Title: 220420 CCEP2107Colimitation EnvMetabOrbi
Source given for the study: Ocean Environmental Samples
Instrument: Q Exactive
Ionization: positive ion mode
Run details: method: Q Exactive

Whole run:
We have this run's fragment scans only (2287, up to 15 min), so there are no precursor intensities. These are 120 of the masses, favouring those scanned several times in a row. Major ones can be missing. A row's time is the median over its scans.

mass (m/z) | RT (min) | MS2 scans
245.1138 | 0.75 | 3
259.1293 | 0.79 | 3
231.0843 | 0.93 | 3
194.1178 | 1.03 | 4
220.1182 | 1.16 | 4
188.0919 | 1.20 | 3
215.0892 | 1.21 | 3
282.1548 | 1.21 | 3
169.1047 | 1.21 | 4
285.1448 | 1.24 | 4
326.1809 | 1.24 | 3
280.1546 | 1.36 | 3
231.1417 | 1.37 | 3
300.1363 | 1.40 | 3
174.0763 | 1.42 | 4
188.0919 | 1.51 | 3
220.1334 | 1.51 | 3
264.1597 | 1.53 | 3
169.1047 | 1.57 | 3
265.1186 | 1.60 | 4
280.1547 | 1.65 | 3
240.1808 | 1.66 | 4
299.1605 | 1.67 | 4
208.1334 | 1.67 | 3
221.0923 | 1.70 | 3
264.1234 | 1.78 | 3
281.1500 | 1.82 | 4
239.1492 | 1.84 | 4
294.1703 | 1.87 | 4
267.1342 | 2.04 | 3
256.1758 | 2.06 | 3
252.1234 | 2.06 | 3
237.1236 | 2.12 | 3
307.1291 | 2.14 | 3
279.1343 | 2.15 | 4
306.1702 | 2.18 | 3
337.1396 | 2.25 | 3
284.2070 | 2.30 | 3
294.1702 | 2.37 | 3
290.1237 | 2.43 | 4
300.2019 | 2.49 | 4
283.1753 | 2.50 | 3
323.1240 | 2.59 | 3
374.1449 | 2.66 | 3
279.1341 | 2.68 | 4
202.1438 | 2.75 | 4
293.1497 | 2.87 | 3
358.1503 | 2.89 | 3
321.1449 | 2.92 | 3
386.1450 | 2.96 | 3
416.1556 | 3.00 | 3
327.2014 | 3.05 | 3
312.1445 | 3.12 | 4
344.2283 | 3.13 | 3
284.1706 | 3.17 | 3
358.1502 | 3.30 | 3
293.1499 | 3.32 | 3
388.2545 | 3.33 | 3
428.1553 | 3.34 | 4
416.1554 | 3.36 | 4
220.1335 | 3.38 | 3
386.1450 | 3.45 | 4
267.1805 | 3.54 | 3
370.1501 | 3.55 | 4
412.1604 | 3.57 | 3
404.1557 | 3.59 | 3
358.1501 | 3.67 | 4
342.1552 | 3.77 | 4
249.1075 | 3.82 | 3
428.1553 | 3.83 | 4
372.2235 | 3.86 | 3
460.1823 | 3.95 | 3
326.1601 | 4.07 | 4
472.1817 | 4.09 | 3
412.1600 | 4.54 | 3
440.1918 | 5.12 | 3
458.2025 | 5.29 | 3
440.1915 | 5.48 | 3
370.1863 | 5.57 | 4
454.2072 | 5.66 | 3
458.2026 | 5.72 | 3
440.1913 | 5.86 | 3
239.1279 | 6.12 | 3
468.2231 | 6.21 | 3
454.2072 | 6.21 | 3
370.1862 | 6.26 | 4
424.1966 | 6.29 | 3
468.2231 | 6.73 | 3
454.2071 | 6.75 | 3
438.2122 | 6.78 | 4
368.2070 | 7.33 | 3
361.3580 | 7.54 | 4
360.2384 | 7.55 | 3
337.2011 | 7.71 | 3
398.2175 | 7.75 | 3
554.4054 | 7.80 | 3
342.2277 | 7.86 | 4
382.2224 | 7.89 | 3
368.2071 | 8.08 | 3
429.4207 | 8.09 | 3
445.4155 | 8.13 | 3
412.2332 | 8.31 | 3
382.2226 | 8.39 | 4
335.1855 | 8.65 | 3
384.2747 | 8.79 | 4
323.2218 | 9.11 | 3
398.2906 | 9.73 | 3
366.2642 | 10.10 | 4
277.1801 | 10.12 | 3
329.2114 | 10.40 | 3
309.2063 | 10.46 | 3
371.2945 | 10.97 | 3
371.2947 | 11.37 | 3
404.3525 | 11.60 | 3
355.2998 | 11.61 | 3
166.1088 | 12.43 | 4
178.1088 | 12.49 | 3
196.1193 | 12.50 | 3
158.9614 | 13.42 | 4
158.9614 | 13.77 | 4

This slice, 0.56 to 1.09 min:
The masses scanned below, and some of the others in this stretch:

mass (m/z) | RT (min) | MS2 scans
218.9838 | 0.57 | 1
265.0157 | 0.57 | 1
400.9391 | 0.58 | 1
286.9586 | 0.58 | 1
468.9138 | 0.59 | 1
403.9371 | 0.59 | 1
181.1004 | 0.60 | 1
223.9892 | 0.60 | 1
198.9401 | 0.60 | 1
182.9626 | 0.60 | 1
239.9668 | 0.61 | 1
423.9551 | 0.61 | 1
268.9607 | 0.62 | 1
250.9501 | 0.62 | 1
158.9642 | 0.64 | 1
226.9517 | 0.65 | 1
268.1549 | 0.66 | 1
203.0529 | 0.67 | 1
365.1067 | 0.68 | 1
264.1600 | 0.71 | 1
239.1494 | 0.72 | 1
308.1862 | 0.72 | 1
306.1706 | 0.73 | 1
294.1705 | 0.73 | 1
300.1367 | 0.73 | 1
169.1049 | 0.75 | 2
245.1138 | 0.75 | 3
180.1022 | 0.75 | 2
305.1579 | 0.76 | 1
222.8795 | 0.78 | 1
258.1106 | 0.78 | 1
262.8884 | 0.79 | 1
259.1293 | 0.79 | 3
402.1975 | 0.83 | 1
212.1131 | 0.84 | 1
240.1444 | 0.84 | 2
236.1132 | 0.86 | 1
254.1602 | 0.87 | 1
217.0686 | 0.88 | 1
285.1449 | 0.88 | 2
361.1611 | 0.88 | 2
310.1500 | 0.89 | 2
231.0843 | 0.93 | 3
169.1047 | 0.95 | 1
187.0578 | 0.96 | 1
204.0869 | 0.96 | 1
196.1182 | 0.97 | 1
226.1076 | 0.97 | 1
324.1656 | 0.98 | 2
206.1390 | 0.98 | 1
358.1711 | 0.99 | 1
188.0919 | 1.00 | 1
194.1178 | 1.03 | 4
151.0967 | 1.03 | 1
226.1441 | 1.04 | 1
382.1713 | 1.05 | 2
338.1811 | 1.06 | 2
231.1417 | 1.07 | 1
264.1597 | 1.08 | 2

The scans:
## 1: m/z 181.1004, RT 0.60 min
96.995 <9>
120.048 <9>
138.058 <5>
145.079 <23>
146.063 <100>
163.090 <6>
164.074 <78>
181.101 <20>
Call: Ion formula C6H17N2O2S+; adduct and structure open. (p = 0.92).
Peak assignments: m/z 120.048 C4H10NOS+ (C2H7NO lost); m/z 138.058 C4H12NO2S+ (C2H5N lost); m/z 145.079 C6H13N2S+ (2 H2O lost); m/z 146.063 C6H12NOS+ (H2O + NH3 lost); m/z 163.090 C6H15N2OS+ (H2O lost); m/z 164.074 C6H14NO2S+ (NH3 lost); m/z 181.101 C6H17N2O2S+ precursor

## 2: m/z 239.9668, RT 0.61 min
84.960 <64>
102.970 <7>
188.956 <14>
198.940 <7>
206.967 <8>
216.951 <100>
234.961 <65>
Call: Reads as inorganic or metal-containing ion. (p = 0.80)

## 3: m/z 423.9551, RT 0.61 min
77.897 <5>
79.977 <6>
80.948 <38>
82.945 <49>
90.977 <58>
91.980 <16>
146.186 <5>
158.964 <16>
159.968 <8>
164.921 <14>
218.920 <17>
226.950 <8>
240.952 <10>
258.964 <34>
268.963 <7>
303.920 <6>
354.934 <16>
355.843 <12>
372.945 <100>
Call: Reads as inorganic or metal-containing ion. (p = 0.80)

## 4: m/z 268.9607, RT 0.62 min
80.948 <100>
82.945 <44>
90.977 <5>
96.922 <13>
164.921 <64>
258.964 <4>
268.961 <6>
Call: Reads as inorganic or metal-containing ion. (p = 0.80)

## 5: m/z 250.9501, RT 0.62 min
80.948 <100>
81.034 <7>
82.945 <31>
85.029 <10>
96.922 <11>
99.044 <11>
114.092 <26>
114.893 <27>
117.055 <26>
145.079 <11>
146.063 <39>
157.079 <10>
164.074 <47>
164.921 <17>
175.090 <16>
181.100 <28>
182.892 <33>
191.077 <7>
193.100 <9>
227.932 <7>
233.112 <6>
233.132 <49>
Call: Reads as inorganic or metal-containing ion. A better scan would help confirm this. (p = 0.78)

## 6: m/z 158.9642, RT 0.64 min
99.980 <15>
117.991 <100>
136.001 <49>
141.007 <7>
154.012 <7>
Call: Reads as salt cluster ion. A better scan would help confirm this. (p = 0.78)

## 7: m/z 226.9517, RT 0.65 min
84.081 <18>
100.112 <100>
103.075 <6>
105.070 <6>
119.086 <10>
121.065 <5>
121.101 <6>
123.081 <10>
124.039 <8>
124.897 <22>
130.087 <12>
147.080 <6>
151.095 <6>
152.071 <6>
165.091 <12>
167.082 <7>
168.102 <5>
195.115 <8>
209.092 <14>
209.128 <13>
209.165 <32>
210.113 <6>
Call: Reads as salt cluster ion. A better scan would help confirm this. (p = 0.78)

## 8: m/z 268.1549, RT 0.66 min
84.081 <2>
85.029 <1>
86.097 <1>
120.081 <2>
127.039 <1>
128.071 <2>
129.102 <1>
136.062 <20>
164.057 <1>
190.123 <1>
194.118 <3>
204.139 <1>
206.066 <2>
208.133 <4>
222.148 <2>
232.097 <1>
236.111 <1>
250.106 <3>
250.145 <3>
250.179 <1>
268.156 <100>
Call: Ion formula probably C14H22NO4+. A better scan would help confirm this.

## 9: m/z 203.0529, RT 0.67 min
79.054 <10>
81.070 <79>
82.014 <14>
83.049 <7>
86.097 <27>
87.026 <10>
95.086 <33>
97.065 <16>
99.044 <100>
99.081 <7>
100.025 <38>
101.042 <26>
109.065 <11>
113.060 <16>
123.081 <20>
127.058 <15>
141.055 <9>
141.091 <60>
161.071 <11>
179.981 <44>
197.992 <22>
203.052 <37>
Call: By mass alone: 79.054 C6H7+.

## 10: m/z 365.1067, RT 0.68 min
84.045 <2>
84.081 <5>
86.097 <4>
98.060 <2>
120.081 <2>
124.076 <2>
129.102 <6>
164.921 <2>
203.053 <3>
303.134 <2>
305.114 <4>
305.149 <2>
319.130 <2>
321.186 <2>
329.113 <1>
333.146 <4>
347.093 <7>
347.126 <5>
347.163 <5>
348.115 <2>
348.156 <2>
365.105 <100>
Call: Reads as metal adduct ion. (p = 0.51)

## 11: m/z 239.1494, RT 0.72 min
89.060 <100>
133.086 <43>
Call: [M+H]+ of C10H22O6, probably pentaethylene glycol, OCCOCCOCCOCCOCCO. (p = 0.84).
Peak assignments: m/z 89.060 C4H9O2+ (piece *CCOCCO); m/z 133.086 C6H13O3+ (piece *CCOCCOCCO)
Possible structures for C10H22O6 [M+H]+ (probability): pentaethylene glycol, OCCOCCOCCOCCOCCO (0.84); not listed (0.16)

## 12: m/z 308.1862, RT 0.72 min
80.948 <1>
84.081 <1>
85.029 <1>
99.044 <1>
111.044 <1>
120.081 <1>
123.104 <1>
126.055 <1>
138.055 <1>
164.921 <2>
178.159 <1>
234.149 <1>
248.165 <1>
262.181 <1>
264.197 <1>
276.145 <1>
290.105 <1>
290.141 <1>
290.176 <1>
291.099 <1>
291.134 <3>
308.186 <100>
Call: Ion formula probably C17H26NO4+. (p = 0.57).
Peak assignments: m/z 84.081 C5H10N+; m/z 85.029 C4H5O2+; m/z 99.044 C5H7O2+; m/z 111.044 C6H7O2+ (C11H19NO2 lost); m/z 120.081 C8H10N+ (C9H16O4 lost); m/z 126.055 C6H8NO2+ (C11H18O2 lost); m/z 138.055 C7H8NO2+ (C10H18O2 lost); m/z 178.159 C12H20N+ (C5H6O4 lost); m/z 234.149 C14H20NO2+ (C3H6O2 lost); m/z 248.165 C15H22NO2+ (C2H4O2 lost); m/z 262.181 C16H24NO2+ (CH2O2 lost); m/z 264.197 C16H26NO2+ (CO2 lost); m/z 290.176 C17H24NO3+ (H2O lost); m/z 308.186 C17H26NO4+ precursor

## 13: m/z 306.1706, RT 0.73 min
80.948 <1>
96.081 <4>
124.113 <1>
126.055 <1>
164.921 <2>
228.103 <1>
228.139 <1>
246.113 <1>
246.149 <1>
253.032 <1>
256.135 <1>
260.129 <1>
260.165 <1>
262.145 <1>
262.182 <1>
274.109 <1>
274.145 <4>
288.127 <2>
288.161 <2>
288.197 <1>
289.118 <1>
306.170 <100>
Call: Ion formula C17H24NO4+; adduct and structure open.

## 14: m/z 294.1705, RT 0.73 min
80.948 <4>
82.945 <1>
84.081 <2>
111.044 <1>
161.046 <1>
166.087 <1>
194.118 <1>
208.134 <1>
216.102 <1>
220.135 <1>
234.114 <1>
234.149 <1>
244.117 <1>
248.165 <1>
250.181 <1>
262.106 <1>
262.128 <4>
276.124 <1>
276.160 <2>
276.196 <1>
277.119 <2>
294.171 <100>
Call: Ion formula C16H24NO4+; adduct and structure open. A better scan would help confirm this. (p = 0.96).
Peak assignments: m/z 84.081 C5H10N+; m/z 111.044 C6H7O2+ (C10H17NO2 lost); m/z 166.087 C9H12NO2+ (C7H12O2 lost); m/z 194.118 C11H16NO2+ (C5H8O2 lost); m/z 208.134 C12H18NO2+ (C4H6O2 lost); m/z 216.102 C13H14NO2+; m/z 234.149 C14H20NO2+ (C2H4O2 lost); m/z 248.165 C15H22NO2+ (CH2O2 lost); m/z 250.181 C15H24NO2+ (CO2 lost); m/z 276.160 C16H22NO3+ (H2O lost); m/z 294.171 C16H24NO4+ precursor

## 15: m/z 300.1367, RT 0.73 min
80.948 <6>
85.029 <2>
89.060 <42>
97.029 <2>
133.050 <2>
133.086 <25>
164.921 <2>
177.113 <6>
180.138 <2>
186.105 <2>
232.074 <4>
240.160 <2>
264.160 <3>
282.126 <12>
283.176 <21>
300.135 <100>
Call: Mass differences fit H2O to 282.126. By mass alone: 133.086 C6H13O3+, 89.060 C4H9O2+. Possible markers: 133.086 (polyethylene glycol unit), 89.060 (polyethylene glycol unit).

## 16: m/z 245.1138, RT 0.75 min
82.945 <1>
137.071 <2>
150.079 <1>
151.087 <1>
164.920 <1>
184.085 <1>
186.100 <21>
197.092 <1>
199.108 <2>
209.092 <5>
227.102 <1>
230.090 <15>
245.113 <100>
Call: [M+H]+ of C10H16N2O5, probably Palythine, COC1=C(NCC(=O)O)CC(O)(CO)CC1=N. (p = 0.79).
Peak assignments: m/z 137.071 C7H9N2O+ (C3H8O4 lost); m/z 151.087 C8H11N2O+ (C2H6O4 lost); m/z 197.092 C9H13N2O3+ (CH4O2 lost); m/z 199.108 C9H15N2O3+ (CH2O2 lost); m/z 209.092 C10H13N2O3+ (2 H2O lost); m/z 227.102 C10H15N2O4+ (H2O lost); m/z 230.090 C9H14N2O5+•; m/z 245.113 C10H17N2O5+ precursor
Possible structures for C10H16N2O5 [M+H]+ (probability): Palythine, COC1=C(NCC(=O)O)CC(O)(CO)CC1=N (0.79); not listed (0.21)

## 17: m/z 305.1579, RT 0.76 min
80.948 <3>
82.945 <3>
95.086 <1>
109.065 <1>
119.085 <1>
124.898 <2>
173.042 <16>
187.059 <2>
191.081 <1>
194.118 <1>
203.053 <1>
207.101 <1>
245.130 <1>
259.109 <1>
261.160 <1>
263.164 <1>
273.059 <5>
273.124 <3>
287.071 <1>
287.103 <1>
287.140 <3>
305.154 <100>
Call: By mass alone: 119.085 C9H11+, 109.065 C7H9O+, 95.086 C7H11+.

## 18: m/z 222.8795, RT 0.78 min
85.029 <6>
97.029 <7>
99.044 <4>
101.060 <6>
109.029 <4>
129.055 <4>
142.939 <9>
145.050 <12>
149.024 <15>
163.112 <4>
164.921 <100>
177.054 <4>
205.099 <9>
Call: Unassigned.

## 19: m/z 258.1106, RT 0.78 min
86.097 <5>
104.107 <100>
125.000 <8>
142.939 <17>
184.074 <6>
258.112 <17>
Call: Ion formula C8H21NO6P+; adduct and structure open. (p = 0.98).
Peak assignments: m/z 86.097 C5H12N+ (C3H9O6P lost); m/z 104.107 C5H14NO+ (C3H7O5P lost); m/z 125.000 C2H6O4P+ (C6H15NO2 lost); m/z 184.074 C5H15NO4P+ (C3H6O2 lost); m/z 258.112 C8H21NO6P+ precursor

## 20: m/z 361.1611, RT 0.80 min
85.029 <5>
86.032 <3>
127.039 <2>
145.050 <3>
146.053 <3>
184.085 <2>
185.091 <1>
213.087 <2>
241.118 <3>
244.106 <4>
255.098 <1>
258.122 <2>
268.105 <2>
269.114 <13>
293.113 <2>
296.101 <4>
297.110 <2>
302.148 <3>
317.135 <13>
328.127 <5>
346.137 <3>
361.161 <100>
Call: Ion C15H25N2O8+, likely [M+H]+ of C15H24N2O8; structure open. (p = 0.97).
Peak assignments: m/z 85.029 C4H5O2+; m/z 127.039 C6H7O3+; m/z 145.050 C6H9O4+; m/z 184.085 C8H12N2O3+•; m/z 185.091 C8H13N2O3+ (C7H12O5 lost); m/z 213.087 C9H13N2O4+ (C6H12O4 lost); m/z 241.118 C11H17N2O4+ (C4H8O4 lost); m/z 244.106 C10H16N2O5+•; m/z 255.098 C11H15N2O5+ (C4H10O3 lost); m/z 258.122 C11H18N2O5+•; m/z 268.105 C12H16N2O5+•; m/z 269.114 C12H17N2O5+ (C3H8O3 lost); m/z 293.113 C14H17N2O5+; m/z 296.101 C13H16N2O6+•; m/z 302.148 C13H22N2O6+•; m/z 317.135 C13H21N2O7+ (C2H4O lost); m/z 328.127 C14H20N2O7+•; m/z 346.137 C14H22N2O8+•; m/z 361.161 C15H25N2O8+ precursor
Possible structures for C15H24N2O8 [M+H]+ (probability): COC1=C(NC(C(=O)O)C(C)O)CC(O)(CO)CC1=NC=C(O)CO (in silico) (0.06); COC1=C(NCC(C)=O)CC(O)(CO)C(O)C1=NC(C(=O)O)C(C)O (0.04); not listed (0.90)

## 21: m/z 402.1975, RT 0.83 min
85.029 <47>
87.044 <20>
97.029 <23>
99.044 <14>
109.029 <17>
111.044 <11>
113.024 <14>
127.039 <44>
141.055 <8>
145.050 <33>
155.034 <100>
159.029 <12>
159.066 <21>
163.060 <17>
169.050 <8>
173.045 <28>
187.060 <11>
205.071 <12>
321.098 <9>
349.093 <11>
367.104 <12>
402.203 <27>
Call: Ion formula probably C15H32NO11+. (p = 0.56).
Peak assignments: m/z 85.029 C4H5O2+; m/z 87.044 C4H7O2+; m/z 97.029 C5H5O2+; m/z 99.044 C5H7O2+; m/z 109.029 C6H5O2+; m/z 111.044 C6H7O2+; m/z 113.024 C5H5O3+; m/z 127.039 C6H7O3+; m/z 141.055 C7H9O3+; m/z 145.050 C6H9O4+; m/z 155.034 C7H7O4+; m/z 159.029 C6H7O5+; m/z 159.066 C7H11O4+; m/z 163.060 C6H11O5+; m/z 169.050 C8H9O4+; m/z 173.045 C7H9O5+; m/z 187.060 C8H11O5+; m/z 205.071 C8H13O6+

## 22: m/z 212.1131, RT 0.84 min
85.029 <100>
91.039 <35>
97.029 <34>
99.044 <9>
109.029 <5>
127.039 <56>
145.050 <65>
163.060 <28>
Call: [M+NH4]+ of C7H14O6; a weak lead is Methyl beta-galactoside, COC1OC(CO)C(O)C(O)C1O or something close to it. (p = 0.51).
Peak assignments: m/z 85.029 C4H5O2+; m/z 91.039 C3H7O3+ (C4H11NO3 lost); m/z 97.029 C5H5O2+; m/z 99.044 C5H7O2+; m/z 109.029 C6H5O2+; m/z 127.039 C6H7O3+; m/z 145.050 C6H9O4+; m/z 163.060 C6H11O5+

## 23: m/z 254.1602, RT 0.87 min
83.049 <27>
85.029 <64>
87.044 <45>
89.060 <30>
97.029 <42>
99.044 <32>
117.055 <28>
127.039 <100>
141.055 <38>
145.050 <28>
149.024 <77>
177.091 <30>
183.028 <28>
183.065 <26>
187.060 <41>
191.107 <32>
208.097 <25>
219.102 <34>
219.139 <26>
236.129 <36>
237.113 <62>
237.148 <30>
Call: Ion formula probably C10H24NO6+. This spectrum alone may not be enough to confirm it.

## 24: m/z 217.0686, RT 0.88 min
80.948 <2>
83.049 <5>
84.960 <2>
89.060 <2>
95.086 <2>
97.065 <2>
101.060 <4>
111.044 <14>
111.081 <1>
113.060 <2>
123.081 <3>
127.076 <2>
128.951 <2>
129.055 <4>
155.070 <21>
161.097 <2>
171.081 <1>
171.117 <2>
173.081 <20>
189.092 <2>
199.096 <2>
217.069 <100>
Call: Appears at about the same time as scan 22, and the two masses fit one molecule, C7H14O6, as [M+NH4]+ there and [M+Na]+ here. That would make the ion C7H14NaO6+.

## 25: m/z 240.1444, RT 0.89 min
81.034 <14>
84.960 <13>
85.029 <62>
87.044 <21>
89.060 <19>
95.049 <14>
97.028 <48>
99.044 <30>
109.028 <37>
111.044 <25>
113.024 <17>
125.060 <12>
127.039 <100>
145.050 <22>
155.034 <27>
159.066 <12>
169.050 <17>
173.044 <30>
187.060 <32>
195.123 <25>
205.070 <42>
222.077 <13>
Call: Ion formula probably C9H22NO6+. This spectrum alone may not be enough to confirm it. (p = 0.80).
Peak assignments: m/z 81.034 C5H5O+; m/z 85.029 C4H5O2+; m/z 87.044 C4H7O2+; m/z 89.060 C4H9O2+ (C5H13NO4 lost); m/z 95.049 C6H7O+; m/z 97.028 C5H5O2+; m/z 99.044 C5H7O2+; m/z 109.028 C6H5O2+; m/z 111.044 C6H7O2+; m/z 113.024 C5H5O3+; m/z 125.060 C7H9O2+; m/z 127.039 C6H7O3+; m/z 145.050 C6H9O4+; m/z 159.066 C7H11O4+; m/z 195.123 C8H19O5+ (CH3NO lost)

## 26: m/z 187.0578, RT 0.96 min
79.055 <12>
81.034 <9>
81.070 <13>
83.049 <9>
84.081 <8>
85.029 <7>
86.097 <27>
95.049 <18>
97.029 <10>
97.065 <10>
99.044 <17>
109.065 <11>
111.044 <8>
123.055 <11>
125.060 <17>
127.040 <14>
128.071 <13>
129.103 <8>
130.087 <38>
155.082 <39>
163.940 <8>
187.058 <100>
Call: By mass alone: 123.055 C6H7N2O+.

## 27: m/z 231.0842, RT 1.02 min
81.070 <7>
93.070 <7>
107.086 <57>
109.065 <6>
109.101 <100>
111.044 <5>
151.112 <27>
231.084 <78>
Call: Ion C8H16NaO6+, likely [M+Na]+ of C8H16O6; structure open. (p = 0.85).
Peak assignments: m/z 81.070 C6H9+; m/z 93.070 C7H9+; m/z 109.065 C7H9O+; m/z 111.044 C6H7O2+; m/z 231.084 C8H16NaO6+ precursor

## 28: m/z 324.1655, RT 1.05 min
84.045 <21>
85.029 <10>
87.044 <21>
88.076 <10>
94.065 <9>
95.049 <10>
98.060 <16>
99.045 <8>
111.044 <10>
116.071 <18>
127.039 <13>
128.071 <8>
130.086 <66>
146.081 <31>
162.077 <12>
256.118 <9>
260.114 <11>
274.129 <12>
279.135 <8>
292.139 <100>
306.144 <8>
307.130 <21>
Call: Ion formula probably C13H26NO8+. (p = 0.69).
Peak assignments: m/z 84.045 C4H6NO+; m/z 85.029 C4H5O2+; m/z 87.044 C4H7O2+; m/z 88.076 C4H10NO+; m/z 94.065 C6H8N+; m/z 95.049 C6H7O+; m/z 98.060 C5H8NO+; m/z 99.045 C5H7O2+; m/z 111.044 C6H7O2+; m/z 116.071 C5H10NO2+; m/z 127.039 C6H7O3+; m/z 128.071 C6H10NO2+ (C7H16O6 lost); m/z 130.086 C6H12NO2+ (C7H14O6 lost); m/z 146.081 C6H12NO3+ (C7H14O5 lost); m/z 162.077 C6H12NO4+ (C7H14O4 lost); m/z 256.118 C12H18NO5+; m/z 260.114 C11H18NO6+; m/z 274.129 C12H20NO6+; m/z 292.139 C12H22NO7+ (CH4O lost)

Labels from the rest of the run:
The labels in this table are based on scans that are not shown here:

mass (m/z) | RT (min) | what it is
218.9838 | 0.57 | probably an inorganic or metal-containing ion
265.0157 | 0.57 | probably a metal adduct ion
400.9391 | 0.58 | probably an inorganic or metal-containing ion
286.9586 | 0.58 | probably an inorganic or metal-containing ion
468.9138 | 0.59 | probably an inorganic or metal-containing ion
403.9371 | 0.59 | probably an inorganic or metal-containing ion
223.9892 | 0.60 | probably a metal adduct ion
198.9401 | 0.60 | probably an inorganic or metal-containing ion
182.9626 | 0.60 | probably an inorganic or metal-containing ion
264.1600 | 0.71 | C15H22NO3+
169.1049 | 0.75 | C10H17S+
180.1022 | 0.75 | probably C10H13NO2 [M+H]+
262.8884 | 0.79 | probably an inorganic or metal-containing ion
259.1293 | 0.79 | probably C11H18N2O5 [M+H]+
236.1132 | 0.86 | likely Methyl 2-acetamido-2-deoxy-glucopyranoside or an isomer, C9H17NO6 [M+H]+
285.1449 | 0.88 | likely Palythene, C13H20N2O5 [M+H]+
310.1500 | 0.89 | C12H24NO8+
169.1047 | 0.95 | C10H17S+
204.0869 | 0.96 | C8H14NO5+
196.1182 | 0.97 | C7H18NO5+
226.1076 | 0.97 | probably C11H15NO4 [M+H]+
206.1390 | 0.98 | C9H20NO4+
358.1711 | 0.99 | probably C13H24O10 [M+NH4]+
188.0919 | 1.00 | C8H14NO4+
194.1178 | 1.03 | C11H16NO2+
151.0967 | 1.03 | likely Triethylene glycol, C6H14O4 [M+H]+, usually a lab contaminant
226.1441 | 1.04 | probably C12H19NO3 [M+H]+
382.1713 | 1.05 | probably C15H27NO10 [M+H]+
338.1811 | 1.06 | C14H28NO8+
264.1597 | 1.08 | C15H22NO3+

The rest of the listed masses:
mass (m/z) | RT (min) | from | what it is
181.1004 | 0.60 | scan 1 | C6H17N2O2S+
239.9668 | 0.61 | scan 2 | probably an inorganic or metal-containing ion
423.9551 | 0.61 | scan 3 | probably an inorganic or metal-containing ion
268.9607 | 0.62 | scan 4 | probably an inorganic or metal-containing ion
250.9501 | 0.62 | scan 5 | probably an inorganic or metal-containing ion
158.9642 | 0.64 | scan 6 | probably a salt cluster ion
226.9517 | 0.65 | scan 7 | probably a salt cluster ion
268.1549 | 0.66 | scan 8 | tentatively C14H22NO4+
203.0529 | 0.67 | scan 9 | no label
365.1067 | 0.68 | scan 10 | probably a metal adduct ion
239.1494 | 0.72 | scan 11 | likely pentaethylene glycol, C10H22O6 [M+H]+, usually a lab contaminant
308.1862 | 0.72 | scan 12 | tentatively C17H26NO4+
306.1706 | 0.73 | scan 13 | probably C17H24NO4+
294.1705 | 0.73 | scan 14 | probably C16H24NO4+
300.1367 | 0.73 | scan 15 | no label
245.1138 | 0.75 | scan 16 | likely Palythine, C10H16N2O5 [M+H]+
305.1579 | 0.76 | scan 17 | no label
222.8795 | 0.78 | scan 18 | no label
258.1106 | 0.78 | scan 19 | C8H21NO6P+
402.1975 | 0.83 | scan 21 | tentatively C15H32NO11+
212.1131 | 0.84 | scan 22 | tentatively Methyl beta-galactoside or an isomer, C7H14O6 [M+NH4]+
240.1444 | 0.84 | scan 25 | tentatively C9H22NO6+
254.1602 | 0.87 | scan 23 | tentatively C10H24NO6+
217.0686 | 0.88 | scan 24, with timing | probably [M+Na]+ of the molecule that gives 212.1131 (tentatively Methyl beta-galactoside or an isomer)
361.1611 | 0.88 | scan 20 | probably C15H24N2O8 [M+H]+
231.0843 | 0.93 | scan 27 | probably C8H16O6 [M+Na]+
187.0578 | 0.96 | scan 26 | no label
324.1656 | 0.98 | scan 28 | tentatively C13H26NO8+
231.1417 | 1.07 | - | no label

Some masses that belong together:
- At 0.84 min, 2 masses probably come from one molecule, tentatively Methyl beta-galactoside or an isomer (C7H14O6): 212.1131 [M+NH4]+ and 217.0686 [M+Na]+.